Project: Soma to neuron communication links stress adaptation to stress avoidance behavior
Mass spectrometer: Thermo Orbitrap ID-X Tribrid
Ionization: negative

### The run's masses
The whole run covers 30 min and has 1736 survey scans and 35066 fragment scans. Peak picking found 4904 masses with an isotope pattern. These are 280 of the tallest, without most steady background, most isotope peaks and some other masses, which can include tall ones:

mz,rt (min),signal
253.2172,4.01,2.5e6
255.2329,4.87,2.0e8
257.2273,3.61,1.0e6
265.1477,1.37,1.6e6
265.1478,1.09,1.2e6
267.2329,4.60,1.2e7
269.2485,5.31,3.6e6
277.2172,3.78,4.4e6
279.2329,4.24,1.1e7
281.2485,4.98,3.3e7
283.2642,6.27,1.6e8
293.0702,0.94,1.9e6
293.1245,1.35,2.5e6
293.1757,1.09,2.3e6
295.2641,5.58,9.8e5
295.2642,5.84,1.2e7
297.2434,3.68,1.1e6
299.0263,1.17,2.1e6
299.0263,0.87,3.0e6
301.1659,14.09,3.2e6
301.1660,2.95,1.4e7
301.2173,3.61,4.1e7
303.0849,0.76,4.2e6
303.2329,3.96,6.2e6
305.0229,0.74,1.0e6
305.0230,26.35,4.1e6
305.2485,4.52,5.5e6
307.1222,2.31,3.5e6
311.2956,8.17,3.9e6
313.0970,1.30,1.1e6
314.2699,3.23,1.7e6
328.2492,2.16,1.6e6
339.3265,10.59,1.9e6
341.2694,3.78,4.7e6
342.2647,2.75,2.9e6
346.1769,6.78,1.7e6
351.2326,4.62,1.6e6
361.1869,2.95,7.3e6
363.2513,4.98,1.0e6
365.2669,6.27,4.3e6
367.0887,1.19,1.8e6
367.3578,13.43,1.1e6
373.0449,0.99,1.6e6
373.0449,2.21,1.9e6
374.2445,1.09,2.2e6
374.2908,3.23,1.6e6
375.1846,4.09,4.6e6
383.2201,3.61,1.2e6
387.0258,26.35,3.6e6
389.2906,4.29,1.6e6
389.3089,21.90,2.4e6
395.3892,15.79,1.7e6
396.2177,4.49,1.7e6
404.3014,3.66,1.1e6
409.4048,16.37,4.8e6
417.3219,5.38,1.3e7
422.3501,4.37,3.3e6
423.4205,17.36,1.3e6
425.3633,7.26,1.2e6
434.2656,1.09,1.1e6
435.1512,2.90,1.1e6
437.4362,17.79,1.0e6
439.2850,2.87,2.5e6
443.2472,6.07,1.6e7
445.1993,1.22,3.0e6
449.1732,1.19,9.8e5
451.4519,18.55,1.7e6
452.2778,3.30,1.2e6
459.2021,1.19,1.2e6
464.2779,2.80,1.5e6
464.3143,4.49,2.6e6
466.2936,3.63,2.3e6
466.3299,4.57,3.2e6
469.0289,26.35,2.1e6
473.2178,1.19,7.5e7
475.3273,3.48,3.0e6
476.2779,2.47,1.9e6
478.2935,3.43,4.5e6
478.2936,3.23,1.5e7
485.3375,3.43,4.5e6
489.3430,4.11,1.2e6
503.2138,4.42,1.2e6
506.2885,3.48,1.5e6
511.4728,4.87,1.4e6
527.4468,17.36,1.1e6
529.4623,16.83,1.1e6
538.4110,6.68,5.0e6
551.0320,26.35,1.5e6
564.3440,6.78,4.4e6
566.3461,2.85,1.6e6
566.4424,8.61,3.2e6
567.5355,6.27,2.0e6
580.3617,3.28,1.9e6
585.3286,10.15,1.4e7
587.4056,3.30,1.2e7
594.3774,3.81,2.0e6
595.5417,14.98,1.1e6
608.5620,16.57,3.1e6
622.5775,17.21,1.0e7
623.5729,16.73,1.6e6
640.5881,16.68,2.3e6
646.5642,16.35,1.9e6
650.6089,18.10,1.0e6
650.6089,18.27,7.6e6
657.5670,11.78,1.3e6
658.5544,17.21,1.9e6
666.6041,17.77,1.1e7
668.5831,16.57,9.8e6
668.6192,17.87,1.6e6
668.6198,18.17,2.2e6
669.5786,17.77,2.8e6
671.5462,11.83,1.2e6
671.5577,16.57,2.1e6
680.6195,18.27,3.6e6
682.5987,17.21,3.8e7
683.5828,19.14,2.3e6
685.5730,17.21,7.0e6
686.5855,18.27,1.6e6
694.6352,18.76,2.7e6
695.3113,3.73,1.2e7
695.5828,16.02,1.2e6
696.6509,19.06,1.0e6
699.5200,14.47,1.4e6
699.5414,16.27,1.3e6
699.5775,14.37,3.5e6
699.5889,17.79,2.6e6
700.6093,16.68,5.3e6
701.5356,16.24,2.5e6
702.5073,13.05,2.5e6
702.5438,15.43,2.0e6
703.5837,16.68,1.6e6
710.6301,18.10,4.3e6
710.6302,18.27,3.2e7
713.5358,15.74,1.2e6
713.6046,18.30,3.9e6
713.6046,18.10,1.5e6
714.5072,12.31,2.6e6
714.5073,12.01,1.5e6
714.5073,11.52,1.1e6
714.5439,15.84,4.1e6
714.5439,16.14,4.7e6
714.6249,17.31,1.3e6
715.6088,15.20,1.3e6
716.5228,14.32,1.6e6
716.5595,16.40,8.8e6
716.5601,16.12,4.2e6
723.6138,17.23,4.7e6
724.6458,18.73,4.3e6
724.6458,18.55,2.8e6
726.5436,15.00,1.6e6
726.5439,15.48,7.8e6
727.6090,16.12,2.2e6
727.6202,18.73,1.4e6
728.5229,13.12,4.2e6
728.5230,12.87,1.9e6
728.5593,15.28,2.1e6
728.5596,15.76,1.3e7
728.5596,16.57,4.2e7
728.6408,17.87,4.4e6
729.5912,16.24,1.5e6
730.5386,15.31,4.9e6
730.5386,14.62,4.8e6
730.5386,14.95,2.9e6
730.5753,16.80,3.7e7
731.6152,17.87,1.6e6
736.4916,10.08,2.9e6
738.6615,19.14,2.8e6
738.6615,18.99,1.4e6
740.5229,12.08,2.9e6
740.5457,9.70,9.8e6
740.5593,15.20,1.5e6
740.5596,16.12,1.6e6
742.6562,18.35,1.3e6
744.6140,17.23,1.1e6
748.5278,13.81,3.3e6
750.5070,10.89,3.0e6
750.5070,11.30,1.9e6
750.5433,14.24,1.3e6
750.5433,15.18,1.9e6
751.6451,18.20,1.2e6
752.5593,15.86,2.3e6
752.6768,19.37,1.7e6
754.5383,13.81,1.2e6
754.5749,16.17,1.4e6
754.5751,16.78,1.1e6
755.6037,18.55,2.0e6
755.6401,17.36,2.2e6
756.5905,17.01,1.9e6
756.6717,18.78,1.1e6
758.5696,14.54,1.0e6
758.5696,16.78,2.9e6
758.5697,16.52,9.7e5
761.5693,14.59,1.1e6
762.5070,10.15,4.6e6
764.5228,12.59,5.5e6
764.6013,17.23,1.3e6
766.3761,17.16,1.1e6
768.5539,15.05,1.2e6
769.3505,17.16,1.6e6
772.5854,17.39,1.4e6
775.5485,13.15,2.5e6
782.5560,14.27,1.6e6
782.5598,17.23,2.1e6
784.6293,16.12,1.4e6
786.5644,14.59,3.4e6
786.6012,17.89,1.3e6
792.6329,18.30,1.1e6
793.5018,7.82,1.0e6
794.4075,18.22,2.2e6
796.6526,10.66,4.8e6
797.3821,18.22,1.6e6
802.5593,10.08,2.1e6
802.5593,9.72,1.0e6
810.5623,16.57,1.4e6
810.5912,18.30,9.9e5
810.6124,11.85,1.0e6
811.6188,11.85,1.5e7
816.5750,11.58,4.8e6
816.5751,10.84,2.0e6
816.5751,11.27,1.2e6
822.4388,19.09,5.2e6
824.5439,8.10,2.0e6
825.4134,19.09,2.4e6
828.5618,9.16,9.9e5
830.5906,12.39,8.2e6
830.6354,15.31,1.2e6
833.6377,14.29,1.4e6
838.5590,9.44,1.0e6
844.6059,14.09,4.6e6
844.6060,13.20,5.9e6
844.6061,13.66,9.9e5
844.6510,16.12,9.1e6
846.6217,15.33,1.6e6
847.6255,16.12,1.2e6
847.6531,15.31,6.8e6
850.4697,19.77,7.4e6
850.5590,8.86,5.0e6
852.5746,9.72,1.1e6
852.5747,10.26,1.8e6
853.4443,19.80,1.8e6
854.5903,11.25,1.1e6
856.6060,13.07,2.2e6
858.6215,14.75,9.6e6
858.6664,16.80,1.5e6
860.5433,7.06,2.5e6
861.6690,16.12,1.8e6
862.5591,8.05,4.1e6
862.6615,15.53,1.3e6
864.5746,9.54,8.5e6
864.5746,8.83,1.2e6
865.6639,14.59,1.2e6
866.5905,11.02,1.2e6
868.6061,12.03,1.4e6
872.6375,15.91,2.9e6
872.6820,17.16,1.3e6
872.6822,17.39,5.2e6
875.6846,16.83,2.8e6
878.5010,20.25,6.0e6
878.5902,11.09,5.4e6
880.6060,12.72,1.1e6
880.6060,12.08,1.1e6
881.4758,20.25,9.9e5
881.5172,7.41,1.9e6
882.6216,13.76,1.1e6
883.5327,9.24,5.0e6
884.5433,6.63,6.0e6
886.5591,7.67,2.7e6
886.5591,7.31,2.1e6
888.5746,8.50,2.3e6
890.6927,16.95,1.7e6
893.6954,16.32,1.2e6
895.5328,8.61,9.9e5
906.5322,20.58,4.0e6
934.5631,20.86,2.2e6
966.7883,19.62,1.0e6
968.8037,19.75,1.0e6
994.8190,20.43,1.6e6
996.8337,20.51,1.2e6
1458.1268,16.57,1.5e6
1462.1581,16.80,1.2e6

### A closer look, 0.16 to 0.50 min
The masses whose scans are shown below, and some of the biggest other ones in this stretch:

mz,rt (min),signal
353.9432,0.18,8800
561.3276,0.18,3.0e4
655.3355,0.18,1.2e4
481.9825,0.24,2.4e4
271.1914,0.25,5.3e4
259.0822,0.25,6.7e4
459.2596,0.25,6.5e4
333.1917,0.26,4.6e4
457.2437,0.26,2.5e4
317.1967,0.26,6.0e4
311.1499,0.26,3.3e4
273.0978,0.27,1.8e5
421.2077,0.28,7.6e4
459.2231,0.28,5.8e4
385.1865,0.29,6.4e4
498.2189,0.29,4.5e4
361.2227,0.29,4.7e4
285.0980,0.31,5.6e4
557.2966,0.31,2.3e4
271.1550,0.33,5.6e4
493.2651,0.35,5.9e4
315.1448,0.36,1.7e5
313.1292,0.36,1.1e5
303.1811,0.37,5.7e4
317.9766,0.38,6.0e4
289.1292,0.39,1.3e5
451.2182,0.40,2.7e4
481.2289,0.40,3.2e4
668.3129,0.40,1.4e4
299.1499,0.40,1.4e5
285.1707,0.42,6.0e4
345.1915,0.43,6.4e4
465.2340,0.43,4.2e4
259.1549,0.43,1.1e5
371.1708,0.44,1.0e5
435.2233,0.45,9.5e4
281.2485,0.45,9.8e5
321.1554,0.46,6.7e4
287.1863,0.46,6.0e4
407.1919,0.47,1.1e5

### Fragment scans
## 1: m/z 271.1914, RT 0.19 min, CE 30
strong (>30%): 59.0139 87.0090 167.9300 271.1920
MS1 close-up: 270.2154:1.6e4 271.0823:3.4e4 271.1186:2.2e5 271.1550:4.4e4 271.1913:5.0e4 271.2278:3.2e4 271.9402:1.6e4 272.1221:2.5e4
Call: The ion is C15H27O4-. (p = 0.91).
Peak assignments: 59.0139 C2H3O2- | 87.0090 C3H3O3- loss of C12H24O | 271.1920 precursor

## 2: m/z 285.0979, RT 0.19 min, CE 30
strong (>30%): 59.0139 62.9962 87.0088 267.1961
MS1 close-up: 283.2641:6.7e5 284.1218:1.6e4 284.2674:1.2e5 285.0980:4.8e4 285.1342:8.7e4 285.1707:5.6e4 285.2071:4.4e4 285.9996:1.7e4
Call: The ion is C13H17O7-. (p = 0.94).
Peak assignments: 59.0139 C2H3O2- | 87.0088 C3H3O3- loss of C10H14O4

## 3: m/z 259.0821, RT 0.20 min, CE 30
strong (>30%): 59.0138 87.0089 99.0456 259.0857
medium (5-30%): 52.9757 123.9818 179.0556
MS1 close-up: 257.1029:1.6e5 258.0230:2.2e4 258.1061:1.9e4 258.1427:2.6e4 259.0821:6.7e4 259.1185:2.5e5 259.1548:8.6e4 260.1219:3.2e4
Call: The ion is C11H15O7-. (p = 0.99).
Peak assignments: 59.0138 C2H3O2- | 87.0089 C3H3O3- loss of C8H12O4 | 99.0456 C5H7O2- loss of C6H8O5 | 179.0556 C6H11O6- loss of C5H4O

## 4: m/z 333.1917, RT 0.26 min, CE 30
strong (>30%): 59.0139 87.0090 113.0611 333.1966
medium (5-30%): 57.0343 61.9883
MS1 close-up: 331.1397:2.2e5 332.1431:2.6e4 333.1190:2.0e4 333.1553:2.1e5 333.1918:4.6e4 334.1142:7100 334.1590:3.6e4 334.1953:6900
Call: Best ion formula, uncertain: C16H29O7-. This scan alone may not settle the call. (p = 0.83) The spectrum may be mixed.
Peak assignments: 57.0343 C3H5O- | 59.0139 C2H3O2- | 87.0090 C3H3O3- | 113.0611 C6H9O2-

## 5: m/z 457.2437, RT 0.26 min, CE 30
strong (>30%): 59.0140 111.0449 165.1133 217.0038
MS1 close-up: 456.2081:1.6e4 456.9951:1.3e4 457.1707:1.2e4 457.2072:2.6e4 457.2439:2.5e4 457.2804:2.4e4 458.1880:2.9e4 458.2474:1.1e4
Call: Best ion formula, uncertain: C23H37O9-. (p = 0.72) The spectrum may be mixed.
Peak assignments: 59.0140 C2H3O2- | 111.0449 C6H7O2- | 165.1133 C7H17O4-

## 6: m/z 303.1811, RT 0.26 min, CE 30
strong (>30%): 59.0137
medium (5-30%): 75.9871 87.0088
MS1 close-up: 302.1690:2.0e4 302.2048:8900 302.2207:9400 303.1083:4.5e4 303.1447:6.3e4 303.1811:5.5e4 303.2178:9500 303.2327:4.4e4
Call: The ion is C15H27O6-. (p = 0.94).
Peak assignments: 59.0137 C2H3O2- | 87.0088 C3H3O3-

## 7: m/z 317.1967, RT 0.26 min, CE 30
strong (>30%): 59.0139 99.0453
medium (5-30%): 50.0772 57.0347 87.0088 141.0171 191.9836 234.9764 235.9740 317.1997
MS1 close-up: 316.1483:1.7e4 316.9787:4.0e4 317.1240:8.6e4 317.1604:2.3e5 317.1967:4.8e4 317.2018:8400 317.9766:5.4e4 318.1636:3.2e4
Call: Best ion formula, uncertain: C16H29O6-. (p = 0.61) The spectrum may be mixed.
Peak assignments: 57.0347 C3H5O- | 59.0139 C2H3O2- | 87.0088 C3H3O3- | 99.0453 C5H7O2- | 317.1997 precursor

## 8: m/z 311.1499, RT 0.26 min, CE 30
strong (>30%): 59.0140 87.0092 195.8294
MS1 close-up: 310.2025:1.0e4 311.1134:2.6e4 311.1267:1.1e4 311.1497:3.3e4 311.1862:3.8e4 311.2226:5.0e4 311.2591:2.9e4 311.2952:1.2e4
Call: Best ion formula, uncertain: C16H23O6-. (p = 0.89) The spectrum may be mixed.
Chance of each structure for C15H22O4 [M+HCOO]-: 1beta,8alpha-dihydroxygermacr-4-en-12,6-olide, C=C1CC(O)C2C(C=C(C)CCC1O)OC(=O)C2C (0.18) | C=C1CCC2C(C=C(C)C(O)CC1O)OC(=O)C2C (0.10) | other (0.72)
Peak assignments: 59.0140 C2H3O2- | 87.0092 C3H3O3-

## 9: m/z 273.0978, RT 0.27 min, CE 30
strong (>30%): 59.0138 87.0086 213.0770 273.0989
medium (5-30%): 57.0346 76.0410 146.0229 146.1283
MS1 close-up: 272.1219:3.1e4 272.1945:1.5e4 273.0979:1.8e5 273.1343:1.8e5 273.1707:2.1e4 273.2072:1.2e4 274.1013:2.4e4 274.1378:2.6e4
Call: The ion is C12H17O7-. (p = 0.99).
Peak assignments: 57.0346 C3H5O- | 59.0138 C2H3O2- | 87.0086 C3H3O3- loss of C9H14O4 | 213.0770 C10H13O5- loss of C2H4O2 | 273.0989 precursor

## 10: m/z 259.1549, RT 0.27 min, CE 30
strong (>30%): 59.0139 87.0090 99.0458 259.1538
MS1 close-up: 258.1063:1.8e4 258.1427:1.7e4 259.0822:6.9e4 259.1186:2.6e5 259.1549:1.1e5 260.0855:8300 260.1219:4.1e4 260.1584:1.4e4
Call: The ion is C13H23O5-. (p = 1.00).
Peak assignments: 59.0139 C2H3O2- | 87.0090 C3H3O3- loss of C10H20O2 | 99.0458 C5H7O2- loss of C8H16O3 | 259.1538 precursor

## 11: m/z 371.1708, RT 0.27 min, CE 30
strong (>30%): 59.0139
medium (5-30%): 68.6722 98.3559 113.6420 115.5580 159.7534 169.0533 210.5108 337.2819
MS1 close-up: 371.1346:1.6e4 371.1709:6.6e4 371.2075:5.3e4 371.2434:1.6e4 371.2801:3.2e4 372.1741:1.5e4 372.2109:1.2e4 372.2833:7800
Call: Best ion formula, uncertain: C18H27O8-. Much of the strong signal is not assigned to this ion. The spectrum may be mixed.

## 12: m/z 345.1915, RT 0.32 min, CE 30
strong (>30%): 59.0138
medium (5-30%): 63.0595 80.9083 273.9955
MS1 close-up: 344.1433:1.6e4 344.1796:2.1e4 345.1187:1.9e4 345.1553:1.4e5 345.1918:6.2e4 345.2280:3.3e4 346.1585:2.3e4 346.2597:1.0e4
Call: Best ion formula, uncertain: C17H29O7-. (p = 0.85) The spectrum may be mixed.
Peak assignments: 59.0138 C2H3O2-

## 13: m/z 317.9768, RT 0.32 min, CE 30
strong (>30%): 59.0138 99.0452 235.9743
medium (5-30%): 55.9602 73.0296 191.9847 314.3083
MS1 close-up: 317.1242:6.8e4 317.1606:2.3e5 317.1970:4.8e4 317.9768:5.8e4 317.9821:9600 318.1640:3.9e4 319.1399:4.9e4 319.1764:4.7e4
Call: Reads as salt cluster ion (C6H11NO8PNaK-). This scan alone may not settle the call. (p = 0.81) The spectrum may be mixed.

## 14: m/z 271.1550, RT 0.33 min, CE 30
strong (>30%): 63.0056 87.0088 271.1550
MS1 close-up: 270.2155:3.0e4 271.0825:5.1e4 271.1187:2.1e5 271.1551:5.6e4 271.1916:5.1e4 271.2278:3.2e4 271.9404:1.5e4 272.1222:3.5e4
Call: Best ion formula, uncertain: C14H23O5-. This scan alone may not settle the call. (p = 0.87) The spectrum may be mixed.
Peak assignments: 87.0088 C3H3O3- loss of C11H20O2 | 271.1550 precursor

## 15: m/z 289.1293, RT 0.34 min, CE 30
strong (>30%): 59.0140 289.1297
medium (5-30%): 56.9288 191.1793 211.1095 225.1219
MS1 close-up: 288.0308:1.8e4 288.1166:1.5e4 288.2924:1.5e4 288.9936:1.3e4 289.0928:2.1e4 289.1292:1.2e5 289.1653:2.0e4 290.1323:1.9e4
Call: The ion is C13H21O7-. This scan alone may not settle the call. (p = 0.97).
Peak assignments: 59.0140 C2H3O2- | 289.1297 precursor

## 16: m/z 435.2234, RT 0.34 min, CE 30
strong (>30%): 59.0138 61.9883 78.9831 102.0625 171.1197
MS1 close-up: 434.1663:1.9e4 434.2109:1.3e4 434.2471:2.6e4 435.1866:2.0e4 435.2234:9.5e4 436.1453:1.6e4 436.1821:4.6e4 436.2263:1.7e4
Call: Best ion formula, uncertain: C20H35O10-. This scan alone may not settle the call. Much of the strong signal is not assigned to this ion.

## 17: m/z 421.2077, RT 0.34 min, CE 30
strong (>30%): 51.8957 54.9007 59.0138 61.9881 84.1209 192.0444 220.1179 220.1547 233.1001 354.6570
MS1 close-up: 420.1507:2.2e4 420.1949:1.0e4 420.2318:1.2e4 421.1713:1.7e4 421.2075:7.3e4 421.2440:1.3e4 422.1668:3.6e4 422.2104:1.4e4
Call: Best ion formula, uncertain: C19H33O10-. This scan alone may not settle the call. Much of the strong signal is not assigned to this ion.

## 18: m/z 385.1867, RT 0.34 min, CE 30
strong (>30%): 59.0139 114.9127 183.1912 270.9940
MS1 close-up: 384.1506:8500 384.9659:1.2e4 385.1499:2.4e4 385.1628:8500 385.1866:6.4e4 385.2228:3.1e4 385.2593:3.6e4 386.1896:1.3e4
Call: The ion is C19H29O8-. This scan alone may not settle the call. Much of the strong signal is not assigned to this ion. The spectrum may be mixed.

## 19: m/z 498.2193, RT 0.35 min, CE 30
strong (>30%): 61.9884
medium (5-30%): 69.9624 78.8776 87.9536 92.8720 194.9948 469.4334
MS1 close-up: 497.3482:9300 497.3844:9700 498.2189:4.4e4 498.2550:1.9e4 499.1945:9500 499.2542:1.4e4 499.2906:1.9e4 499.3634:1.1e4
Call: Tentative formulas, best first: C21H40NO8S2- 0.09.

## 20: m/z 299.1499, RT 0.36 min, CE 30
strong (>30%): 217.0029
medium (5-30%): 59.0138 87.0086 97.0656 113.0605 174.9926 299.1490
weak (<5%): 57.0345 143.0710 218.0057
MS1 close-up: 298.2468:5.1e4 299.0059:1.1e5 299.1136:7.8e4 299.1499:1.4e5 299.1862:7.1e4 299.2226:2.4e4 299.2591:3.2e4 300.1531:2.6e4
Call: Best ion formula, uncertain: C15H23O6-. This ion alone may not settle the call. Much of the strong signal is not assigned to this ion. The spectrum may be mixed.

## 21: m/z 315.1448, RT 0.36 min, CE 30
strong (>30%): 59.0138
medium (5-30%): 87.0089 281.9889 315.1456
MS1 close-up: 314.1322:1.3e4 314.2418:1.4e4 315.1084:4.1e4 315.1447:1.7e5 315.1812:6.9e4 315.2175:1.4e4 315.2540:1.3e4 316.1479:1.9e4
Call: The ion is C15H23O7-. This scan alone may not settle the call. (p = 0.93).
Peak assignments: 59.0138 C2H3O2- | 87.0089 C3H3O3- | 315.1456 precursor

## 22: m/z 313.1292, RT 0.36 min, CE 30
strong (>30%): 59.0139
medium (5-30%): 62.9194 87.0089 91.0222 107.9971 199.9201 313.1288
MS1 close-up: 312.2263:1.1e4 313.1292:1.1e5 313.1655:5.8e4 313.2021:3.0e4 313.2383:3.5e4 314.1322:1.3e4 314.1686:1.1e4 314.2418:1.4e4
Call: Best ion formula, uncertain: C15H21O7-. This scan alone may not settle the call. (p = 0.74) The spectrum may be mixed.
Peak assignments: 59.0139 C2H3O2- | 87.0089 C3H3O3- | 313.1288 precursor

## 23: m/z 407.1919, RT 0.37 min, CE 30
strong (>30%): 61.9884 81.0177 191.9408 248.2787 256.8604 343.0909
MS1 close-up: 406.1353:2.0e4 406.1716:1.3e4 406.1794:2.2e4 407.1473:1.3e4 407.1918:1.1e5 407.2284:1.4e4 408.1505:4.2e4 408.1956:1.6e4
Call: Best ion formula, uncertain: C18H31O10-. This scan alone may not settle the call. Much of the strong signal is not assigned to this ion.

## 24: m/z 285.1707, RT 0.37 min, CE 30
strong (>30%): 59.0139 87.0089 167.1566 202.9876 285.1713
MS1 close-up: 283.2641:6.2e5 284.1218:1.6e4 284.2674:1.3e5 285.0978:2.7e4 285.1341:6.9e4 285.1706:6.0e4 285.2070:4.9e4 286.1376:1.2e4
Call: Best ion formula, uncertain: C15H25O5-. (p = 0.62) The spectrum may be mixed.
Peak assignments: 59.0139 C2H3O2- | 87.0089 C3H3O3- loss of C12H22O2 | 285.1713 precursor

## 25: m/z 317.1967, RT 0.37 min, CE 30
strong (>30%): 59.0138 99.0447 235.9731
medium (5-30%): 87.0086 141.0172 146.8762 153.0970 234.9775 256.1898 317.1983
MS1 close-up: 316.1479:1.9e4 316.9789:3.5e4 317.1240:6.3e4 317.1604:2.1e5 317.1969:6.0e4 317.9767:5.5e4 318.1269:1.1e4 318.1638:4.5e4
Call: The ion is C16H29O6-. This scan alone may not settle the call. (p = 0.96) The spectrum may be mixed.
Peak assignments: 59.0138 C2H3O2- | 87.0086 C3H3O3- | 99.0447 C5H7O2- | 317.1983 precursor

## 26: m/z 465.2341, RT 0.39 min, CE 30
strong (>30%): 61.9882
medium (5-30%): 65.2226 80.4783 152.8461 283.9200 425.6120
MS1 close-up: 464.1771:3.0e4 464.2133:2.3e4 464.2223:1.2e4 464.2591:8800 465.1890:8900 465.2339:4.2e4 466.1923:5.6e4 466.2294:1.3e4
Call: Best ion formula, uncertain: C21H37O11-. This ion alone may not settle the call. Much of the strong signal is not assigned to this ion.

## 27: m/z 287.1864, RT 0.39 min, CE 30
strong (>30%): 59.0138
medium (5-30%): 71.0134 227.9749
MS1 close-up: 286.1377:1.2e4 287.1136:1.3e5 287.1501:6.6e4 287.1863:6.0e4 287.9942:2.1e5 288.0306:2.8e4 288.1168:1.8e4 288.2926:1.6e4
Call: Best ion formula, uncertain: C15H27O5-. (p = 0.63) The spectrum may be mixed.
Chance of each structure for C13H24O3 [M+CH3COO]-: CC1CCC(C(C)C)C2(C1)OCC(CO)O2 (0.13) | other (0.87)
Peak assignments: 59.0138 C2H3O2- | 71.0134 C3H3O2-

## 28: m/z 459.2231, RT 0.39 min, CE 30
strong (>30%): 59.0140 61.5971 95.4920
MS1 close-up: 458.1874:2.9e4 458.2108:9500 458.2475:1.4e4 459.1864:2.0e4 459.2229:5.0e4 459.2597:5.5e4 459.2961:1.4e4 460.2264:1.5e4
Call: Best ion formula, uncertain: C22H35O10-. This scan alone may not settle the call. (p = 0.89) The spectrum may be mixed.
Peak assignments: 59.0140 C2H3O2-

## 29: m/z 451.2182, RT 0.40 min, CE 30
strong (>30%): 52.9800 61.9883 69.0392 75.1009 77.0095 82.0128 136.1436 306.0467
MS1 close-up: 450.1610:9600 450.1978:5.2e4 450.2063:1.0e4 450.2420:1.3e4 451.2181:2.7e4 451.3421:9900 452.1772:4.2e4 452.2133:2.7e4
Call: Best ion formula, uncertain: C20H35O11-. This ion alone may not settle the call. Much of the strong signal is not assigned to this ion.

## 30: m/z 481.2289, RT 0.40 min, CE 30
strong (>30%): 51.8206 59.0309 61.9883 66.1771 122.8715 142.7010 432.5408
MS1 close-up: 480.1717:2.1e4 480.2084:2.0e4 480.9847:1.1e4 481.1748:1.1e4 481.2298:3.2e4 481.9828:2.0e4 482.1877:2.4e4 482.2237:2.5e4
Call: Best ion formula, uncertain: C21H37O12-. This ion alone may not settle the call. Much of the strong signal is not assigned to this ion. The spectrum may be mixed.

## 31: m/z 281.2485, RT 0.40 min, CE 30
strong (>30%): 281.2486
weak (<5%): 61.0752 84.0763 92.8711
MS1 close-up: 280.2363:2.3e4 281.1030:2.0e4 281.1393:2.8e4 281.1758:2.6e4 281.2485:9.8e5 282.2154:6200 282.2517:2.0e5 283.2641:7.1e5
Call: Best ion formula, uncertain: C18H33O2-.

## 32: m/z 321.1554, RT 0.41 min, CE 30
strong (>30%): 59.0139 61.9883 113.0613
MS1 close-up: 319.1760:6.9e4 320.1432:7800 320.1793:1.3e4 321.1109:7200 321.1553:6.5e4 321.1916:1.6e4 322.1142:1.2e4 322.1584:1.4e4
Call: The ion is C14H25O8-. This scan alone may not settle the call. (p = 0.94).
Peak assignments: 59.0139 C2H3O2- | 113.0613 C6H9O2-

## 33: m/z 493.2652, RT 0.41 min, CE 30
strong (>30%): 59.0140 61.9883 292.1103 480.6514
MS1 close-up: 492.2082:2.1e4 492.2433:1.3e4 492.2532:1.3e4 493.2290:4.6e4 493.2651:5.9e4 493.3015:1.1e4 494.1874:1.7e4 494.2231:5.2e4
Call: Best ion formula, uncertain: C23H41O11-. This ion alone may not settle the call. Much of the strong signal is not assigned to this ion.

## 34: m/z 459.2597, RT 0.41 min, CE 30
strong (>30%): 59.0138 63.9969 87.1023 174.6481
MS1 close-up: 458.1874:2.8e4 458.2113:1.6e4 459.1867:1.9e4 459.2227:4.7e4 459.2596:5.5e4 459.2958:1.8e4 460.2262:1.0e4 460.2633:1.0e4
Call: Best ion formula, uncertain: C23H39O9-. This scan alone may not settle the call. The spectrum may be mixed.

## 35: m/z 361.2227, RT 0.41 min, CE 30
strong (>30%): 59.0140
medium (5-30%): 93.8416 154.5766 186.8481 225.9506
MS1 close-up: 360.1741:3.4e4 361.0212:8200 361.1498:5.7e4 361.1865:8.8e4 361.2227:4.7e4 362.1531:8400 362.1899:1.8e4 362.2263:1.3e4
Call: The ion is C18H33O7-. Much of the strong signal is not assigned to this ion. The spectrum may be mixed.

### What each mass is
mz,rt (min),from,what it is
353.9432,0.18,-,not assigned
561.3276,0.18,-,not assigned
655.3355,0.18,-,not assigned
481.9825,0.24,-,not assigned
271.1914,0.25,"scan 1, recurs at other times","C15H27O4- (perhaps background, or a peak's tail)"
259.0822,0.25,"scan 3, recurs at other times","C11H15O7- (perhaps background, or a peak's tail)"
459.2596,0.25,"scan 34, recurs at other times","tentatively C23H39O9- (the spectrum may be mixed) (perhaps background, or a peak's tail)"
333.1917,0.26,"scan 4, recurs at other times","tentatively C16H29O7- (the spectrum may be mixed) (perhaps background, or a peak's tail)"
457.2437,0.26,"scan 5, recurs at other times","tentatively C23H37O9- (the spectrum may be mixed) (perhaps background, or a peak's tail)"
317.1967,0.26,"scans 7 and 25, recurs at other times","tentatively C16H29O6- (the spectrum may be mixed) (perhaps background, or a peak's tail)"
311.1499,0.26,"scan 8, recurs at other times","tentatively C16H23O6- (the spectrum may be mixed) (perhaps background, or a peak's tail)"
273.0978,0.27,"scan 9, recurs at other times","C12H17O7- (perhaps background, or a peak's tail)"
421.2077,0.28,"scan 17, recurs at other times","tentatively C19H33O10- (the spectrum may be mixed) (perhaps background, or a peak's tail)"
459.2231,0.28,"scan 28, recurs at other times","tentatively C22H35O10- (the spectrum may be mixed) (perhaps background, or a peak's tail)"
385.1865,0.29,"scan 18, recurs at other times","probably C19H29O8- (the spectrum may be mixed) (perhaps background, or a peak's tail)"
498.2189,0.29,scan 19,not assigned
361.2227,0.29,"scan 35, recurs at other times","probably C18H33O7- (the spectrum may be mixed) (perhaps background, or a peak's tail)"
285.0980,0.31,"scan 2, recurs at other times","C13H17O7- (perhaps background, or a peak's tail)"
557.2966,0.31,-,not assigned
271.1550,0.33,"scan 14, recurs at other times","tentatively C14H23O5- (the spectrum may be mixed) (perhaps background, or a peak's tail)"
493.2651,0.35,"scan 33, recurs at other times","tentatively C23H41O11- (the spectrum may be mixed) (perhaps background, or a peak's tail)"
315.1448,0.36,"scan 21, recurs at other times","probably C15H23O7- (perhaps background, or a peak's tail)"
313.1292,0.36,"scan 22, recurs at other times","tentatively C15H21O7- (the spectrum may be mixed) (perhaps background, or a peak's tail)"
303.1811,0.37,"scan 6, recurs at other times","C15H27O6- (perhaps background, or a peak's tail)"
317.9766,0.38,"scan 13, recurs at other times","probably a salt cluster ion (perhaps background, or a peak's tail)"
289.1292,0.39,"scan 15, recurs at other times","probably C13H21O7- (perhaps background, or a peak's tail)"
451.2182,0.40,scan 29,tentatively C20H35O11- (the spectrum may be mixed)
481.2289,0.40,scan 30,tentatively C21H37O12- (the spectrum may be mixed)
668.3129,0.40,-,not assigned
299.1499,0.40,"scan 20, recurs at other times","tentatively C15H23O6- (the spectrum may be mixed) (perhaps background, or a peak's tail)"
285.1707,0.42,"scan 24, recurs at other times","tentatively C15H25O5- (the spectrum may be mixed) (perhaps background, or a peak's tail)"
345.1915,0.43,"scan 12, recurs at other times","tentatively C17H29O7- (the spectrum may be mixed) (perhaps background, or a peak's tail)"
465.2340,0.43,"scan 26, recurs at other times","tentatively C21H37O11- (the spectrum may be mixed) (perhaps background, or a peak's tail)"
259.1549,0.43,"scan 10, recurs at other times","C13H23O5- (perhaps background, or a peak's tail)"
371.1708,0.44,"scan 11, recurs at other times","tentatively C18H27O8- (the spectrum may be mixed) (perhaps background, or a peak's tail)"
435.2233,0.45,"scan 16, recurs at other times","tentatively C20H35O10- (the spectrum may be mixed) (perhaps background, or a peak's tail)"
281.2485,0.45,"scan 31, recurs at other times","tentatively C18H33O2- (perhaps background, or a peak's tail)"
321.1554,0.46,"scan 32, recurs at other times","probably C14H25O8- (perhaps background, or a peak's tail)"
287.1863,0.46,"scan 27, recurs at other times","tentatively C15H27O5- (the spectrum may be mixed) (perhaps background, or a peak's tail)"
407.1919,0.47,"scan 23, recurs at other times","tentatively C18H31O10- (the spectrum may be mixed) (perhaps background, or a peak's tail)"